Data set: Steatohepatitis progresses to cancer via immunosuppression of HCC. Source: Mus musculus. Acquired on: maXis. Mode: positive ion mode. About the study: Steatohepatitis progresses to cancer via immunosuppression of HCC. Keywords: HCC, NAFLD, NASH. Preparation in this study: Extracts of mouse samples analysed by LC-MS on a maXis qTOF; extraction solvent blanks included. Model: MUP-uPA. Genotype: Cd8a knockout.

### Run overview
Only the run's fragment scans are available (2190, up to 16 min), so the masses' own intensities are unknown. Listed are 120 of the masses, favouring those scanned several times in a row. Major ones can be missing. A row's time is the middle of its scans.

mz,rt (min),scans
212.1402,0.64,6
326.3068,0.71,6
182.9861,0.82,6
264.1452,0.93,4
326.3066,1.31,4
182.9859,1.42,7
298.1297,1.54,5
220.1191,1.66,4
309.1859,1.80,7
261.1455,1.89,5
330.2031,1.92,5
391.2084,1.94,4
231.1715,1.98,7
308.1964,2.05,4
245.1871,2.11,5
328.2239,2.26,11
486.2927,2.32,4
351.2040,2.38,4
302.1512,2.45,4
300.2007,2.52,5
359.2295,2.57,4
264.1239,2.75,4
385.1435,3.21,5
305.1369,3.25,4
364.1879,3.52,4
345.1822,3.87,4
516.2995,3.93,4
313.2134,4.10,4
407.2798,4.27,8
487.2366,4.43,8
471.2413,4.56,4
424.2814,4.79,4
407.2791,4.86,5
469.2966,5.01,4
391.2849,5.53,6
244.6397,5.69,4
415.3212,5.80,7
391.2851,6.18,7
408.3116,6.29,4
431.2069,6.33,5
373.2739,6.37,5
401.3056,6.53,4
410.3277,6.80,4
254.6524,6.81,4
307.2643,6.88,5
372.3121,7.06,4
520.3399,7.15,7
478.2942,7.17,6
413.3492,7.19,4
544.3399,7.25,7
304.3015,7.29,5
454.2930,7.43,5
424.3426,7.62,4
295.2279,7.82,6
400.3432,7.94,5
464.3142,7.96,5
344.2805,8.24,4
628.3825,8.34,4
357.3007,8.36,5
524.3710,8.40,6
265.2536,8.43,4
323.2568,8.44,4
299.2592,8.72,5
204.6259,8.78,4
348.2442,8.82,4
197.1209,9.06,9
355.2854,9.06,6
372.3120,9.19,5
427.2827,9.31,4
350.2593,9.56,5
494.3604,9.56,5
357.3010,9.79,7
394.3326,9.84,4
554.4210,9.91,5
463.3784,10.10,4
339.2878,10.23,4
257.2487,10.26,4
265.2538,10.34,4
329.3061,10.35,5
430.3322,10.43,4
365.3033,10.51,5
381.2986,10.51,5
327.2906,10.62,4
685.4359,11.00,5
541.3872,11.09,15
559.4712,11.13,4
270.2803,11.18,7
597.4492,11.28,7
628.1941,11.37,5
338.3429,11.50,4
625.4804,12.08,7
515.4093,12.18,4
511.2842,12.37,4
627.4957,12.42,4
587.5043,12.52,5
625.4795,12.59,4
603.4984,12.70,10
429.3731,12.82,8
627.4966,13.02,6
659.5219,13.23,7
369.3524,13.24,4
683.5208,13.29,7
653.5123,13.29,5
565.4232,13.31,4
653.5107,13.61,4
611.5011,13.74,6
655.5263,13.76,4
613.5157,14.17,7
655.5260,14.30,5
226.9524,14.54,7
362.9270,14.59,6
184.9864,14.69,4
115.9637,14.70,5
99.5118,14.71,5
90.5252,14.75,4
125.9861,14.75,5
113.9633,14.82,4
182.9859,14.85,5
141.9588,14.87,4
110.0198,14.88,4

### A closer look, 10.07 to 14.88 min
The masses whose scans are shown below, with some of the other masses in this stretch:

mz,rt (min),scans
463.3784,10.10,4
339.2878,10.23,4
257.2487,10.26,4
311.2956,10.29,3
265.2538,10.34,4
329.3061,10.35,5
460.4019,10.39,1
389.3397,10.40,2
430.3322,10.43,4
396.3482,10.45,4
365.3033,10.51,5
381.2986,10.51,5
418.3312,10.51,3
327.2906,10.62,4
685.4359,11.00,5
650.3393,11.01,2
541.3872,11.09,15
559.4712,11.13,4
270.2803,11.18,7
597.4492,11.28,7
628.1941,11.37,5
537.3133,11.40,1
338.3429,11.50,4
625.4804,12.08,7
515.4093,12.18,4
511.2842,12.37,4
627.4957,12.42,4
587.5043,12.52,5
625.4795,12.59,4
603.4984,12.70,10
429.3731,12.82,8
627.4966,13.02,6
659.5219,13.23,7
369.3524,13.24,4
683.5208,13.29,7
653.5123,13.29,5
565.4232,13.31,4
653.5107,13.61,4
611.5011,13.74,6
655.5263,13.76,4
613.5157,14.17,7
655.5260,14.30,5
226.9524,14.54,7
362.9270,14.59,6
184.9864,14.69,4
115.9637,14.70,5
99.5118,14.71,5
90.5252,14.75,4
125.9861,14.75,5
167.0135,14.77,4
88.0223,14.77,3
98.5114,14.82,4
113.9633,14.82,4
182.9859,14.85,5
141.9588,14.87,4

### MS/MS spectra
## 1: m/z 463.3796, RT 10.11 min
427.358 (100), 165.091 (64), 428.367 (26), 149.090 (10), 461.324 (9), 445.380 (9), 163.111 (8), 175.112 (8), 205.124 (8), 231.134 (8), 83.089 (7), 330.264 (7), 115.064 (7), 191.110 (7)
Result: The ion is C29H51O4+.
Peak formulas, by exact mass: 163.111 C11H15O+; 165.091 C10H13O2+; 175.112 C12H15O+; 205.124 C13H17O2+; 427.358 C29H47O2+ (loss of 2 H2O); 428.367 C29H48O2+•

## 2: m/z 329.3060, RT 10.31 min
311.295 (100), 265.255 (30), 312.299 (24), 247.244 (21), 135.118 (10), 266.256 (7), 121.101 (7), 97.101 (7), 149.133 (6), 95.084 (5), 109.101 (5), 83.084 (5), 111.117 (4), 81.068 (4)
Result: Level 3: related to the [M+H]+ ion of Methyl 12-hydroxyoctadecanoate, CCCCCCC(O)CCCCCCCCCCC(=O)OC, with +CH2 (+14.0157 Da). That gives C20H40O3 ([M+H]+). Suggests one more CH2 (methylated form or homolog). The link is tentative.
Peak formulas, by exact mass: 97.101 C7H13+; 109.101 C8H13+; 111.117 C8H15+; 121.101 C9H13+; 135.118 C10H15+; 149.133 C11H17+; 247.244 C18H31+; 265.255 C18H33O+; 311.295 C20H39O2+ (loss of H2O)

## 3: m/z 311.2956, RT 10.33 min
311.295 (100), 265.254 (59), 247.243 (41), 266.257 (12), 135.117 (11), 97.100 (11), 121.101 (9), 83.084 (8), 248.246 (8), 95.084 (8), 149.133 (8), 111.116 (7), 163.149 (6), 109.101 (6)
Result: Elutes with scan 2, and the two masses fit one molecule, C20H40O3, as [M+H]+ there and [M+H-H2O]+ here. The ion is then C20H39O2+.
Peak formulas, by exact mass: 97.100 C7H13+; 109.101 C8H13+; 111.116 C8H15+; 121.101 C9H13+; 135.117 C10H15+; 149.133 C11H17+; 163.149 C12H19+; 247.243 C18H31+; 265.254 C18H33O+ (loss of C2H6O); 311.295 C20H39O2+ precursor

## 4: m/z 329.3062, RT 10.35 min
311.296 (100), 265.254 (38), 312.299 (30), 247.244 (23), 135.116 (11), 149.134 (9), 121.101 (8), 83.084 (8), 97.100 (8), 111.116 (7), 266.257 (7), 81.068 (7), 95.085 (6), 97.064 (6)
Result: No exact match. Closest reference: Methyl 12-hydroxyoctadecanoate, CCCCCCC(O)CCCCCCCCCCC(=O)OC ([M+H]+ 315.2894), shifted by +14.0157 (+CH2). That gives C20H40O3 ([M+H]+). Likely change: one more CH2 (methylated form or homolog). The scaffold is a hypothesis.
Peak formulas, by exact mass: 95.085 C7H11+; 97.064 C6H9O+; 111.116 C8H15+; 121.101 C9H13+; 135.116 C10H15+; 149.134 C11H17+; 247.244 C18H31+; 265.254 C18H33O+; 311.296 C20H39O2+ (loss of H2O)

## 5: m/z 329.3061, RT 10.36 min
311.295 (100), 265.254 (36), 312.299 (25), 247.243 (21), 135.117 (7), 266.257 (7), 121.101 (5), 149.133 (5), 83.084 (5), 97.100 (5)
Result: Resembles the [M+H]+ spectrum of Methyl 12-hydroxyoctadecanoate (CCCCCCC(O)CCCCCCCCCCC(=O)OC, m/z 315.2894); the precursor differs by +CH2. Ion C20H41O3+, neutral C20H40O3. Suggests one more CH2 (methylated form or homolog). The link is tentative.
Peak formulas, by exact mass: 97.100 C7H13+; 121.101 C9H13+; 135.117 C10H15+; 149.133 C11H17+; 247.243 C18H31+; 265.254 C18H33O+; 311.295 C20H39O2+ (loss of H2O)

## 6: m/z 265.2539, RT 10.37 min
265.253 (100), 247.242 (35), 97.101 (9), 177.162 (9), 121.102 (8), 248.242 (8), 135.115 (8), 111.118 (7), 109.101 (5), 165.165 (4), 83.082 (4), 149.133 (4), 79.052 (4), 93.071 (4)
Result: The ion is C18H33O+.
Peak formulas, by exact mass: 97.101 C7H13+; 109.101 C8H13+; 111.118 C8H15+; 121.102 C9H13+; 149.133 C11H17+; 247.242 C18H31+ (loss of H2O); 265.253 C18H33O+ precursor

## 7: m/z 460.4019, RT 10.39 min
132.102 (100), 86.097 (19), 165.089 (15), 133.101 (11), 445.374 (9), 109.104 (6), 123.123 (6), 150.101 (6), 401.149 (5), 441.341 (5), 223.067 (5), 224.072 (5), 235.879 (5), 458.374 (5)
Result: Low-mass fragments fit 133.101 C10H13+, 86.097 C5H12N+. Commonly read as 86.097 (leucine or isoleucine immonium), though other structures fit. Formula candidates: C26H54NO5+, score 0.43.

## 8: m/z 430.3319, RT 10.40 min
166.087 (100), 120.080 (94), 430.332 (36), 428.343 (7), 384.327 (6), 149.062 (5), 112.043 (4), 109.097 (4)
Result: Level 3: C27H43NO3 | [M+H]+ | FA 18:1 amide of phenylalanine or isomer. Class: N-acyl amide.
Peak formulas, by exact mass: 120.080 C8H10N+; 166.087 C9H12NO2+; 384.327 C26H42NO+ (loss of CH2O2); 430.332 C27H44NO3+ precursor

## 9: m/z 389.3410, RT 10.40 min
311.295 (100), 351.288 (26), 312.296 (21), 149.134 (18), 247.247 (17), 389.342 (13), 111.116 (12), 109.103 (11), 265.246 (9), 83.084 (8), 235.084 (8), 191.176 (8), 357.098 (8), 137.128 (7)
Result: Neutral losses: C6H6 to 311.295. Low-mass fragments fit 111.116 C8H15+. Formula candidates: C26H45O2+, score 0.18.

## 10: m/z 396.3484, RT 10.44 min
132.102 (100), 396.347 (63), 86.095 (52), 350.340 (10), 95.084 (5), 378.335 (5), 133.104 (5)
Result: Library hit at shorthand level: FA 18:1 amide of leucine | C24H45NO3 | [M+H]+. Belongs to N-acyl amide.
Peak formulas, by exact mass: 132.102 C6H14NO2+; 350.340 C23H44NO+ (loss of CH2O2); 396.347 C24H46NO3+ precursor

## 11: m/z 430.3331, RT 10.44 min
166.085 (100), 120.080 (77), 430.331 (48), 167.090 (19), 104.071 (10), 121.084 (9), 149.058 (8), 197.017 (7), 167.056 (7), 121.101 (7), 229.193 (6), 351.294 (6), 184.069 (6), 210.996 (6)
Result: The ion is C27H44NO3+.
Peak formulas, by exact mass: 104.071 C4H10NO2+; 121.101 C9H13+; 166.085 C9H12NO2+; 430.331 C27H44NO3+ precursor

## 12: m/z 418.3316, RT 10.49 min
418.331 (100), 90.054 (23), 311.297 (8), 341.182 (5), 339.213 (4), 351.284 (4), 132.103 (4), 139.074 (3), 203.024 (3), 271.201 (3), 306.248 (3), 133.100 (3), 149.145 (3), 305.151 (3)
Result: Appears at about the same time as scan 10, and together they fit one molecule, C24H45NO3, as [M+H]+ there and [M+Na]+ here. So this ion is probably C24H45NNaO3+.

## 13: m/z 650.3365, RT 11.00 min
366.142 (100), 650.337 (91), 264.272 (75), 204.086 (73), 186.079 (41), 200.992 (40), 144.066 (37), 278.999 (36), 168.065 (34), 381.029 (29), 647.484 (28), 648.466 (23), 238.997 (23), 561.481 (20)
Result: Low-mass fragments fit 144.066 C6H10NO3+.

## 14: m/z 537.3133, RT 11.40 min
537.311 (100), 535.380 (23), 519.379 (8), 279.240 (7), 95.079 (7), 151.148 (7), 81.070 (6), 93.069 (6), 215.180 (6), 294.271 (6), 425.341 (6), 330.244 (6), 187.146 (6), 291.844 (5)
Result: Low-mass fragments fit 151.148 C11H19+, 81.070 C6H9+.

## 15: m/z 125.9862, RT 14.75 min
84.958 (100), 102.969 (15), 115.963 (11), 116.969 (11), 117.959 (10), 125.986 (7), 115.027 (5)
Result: Reads as inorganic or metal-containing ion.

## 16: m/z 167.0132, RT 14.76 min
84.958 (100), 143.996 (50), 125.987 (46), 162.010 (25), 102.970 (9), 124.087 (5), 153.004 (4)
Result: Reads as inorganic or metal-containing ion.

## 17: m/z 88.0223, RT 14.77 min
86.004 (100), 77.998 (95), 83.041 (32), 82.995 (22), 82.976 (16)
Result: The ion is C3H6NS+. This scan alone may not settle the call.

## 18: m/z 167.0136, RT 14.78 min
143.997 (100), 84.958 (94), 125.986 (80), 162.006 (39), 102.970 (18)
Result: Reads as inorganic or metal-containing ion.

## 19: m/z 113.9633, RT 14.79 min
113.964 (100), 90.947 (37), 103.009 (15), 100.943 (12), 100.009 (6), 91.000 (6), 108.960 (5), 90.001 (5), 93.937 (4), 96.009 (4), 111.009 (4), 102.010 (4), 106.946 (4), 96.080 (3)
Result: Reads as inorganic or metal-containing ion.

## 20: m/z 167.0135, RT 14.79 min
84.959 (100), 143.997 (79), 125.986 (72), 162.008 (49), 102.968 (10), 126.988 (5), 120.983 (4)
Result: Reads as inorganic or metal-containing ion.

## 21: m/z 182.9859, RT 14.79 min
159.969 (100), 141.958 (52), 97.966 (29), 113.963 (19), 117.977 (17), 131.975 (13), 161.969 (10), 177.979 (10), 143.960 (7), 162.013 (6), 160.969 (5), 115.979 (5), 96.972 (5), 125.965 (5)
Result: Reads as inorganic or metal-containing ion.

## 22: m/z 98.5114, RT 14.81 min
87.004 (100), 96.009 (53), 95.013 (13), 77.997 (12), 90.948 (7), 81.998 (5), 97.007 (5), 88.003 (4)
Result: No confident match or formula.

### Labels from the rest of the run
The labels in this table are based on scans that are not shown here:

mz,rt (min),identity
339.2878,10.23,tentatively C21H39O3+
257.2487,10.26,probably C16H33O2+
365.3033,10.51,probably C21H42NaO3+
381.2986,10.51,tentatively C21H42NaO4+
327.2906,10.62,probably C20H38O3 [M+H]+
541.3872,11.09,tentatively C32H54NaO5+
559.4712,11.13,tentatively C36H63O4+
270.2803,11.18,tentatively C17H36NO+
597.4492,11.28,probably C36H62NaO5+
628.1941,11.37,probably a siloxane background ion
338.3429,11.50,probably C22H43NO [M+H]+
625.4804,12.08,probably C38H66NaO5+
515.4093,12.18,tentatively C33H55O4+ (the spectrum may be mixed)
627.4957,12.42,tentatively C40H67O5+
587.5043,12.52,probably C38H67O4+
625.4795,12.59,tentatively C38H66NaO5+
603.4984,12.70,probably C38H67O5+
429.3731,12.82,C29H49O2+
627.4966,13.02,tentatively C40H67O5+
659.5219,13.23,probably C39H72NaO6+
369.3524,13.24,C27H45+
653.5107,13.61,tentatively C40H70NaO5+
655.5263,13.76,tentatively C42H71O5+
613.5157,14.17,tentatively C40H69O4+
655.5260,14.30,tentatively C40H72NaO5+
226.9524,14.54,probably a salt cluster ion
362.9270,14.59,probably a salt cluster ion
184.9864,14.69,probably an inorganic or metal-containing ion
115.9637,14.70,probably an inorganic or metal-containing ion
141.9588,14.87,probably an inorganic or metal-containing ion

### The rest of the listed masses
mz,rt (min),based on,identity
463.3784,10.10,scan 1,C29H51O4+
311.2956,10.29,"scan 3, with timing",probably [M+H-H2O]+ of the molecule that gives 329.3061 (C20H40O3)
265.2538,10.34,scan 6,C18H33O+
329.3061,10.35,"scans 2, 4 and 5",probably C20H40O3 [M+H]+
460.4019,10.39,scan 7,not assigned
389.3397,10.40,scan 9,not assigned
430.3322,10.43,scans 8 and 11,"tentatively FA 18:1 amide of phenylalanine or an isomer, C27H43NO3 [M+H]+"
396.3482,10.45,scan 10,"putatively FA 18:1 amide of leucine, C24H45NO3 [M+H]+"
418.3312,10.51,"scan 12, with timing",probably [M+Na]+ of the molecule that gives 396.3482 (putatively FA 18:1 amide of leucine)
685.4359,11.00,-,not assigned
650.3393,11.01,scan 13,not assigned
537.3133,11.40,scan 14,not assigned
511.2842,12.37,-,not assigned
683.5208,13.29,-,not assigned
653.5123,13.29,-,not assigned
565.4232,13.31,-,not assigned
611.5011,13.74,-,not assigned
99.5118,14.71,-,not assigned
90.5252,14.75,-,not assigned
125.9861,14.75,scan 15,probably an inorganic or metal-containing ion
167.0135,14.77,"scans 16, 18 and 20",probably an inorganic or metal-containing ion
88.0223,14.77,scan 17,probably C3H6NS+
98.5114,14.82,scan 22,not assigned
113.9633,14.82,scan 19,probably an inorganic or metal-containing ion
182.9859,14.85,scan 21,probably an inorganic or metal-containing ion

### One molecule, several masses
- At 10.35 min, 2 masses probably come from one molecule, C20H40O3: 329.3061 [M+H]+ and 311.2956 [M+H-H2O]+.
- At 10.45 min, 2 masses probably come from one molecule, putatively FA 18:1 amide of leucine (C24H45NO3): 396.3482 [M+H]+ and 418.3312 [M+Na]+.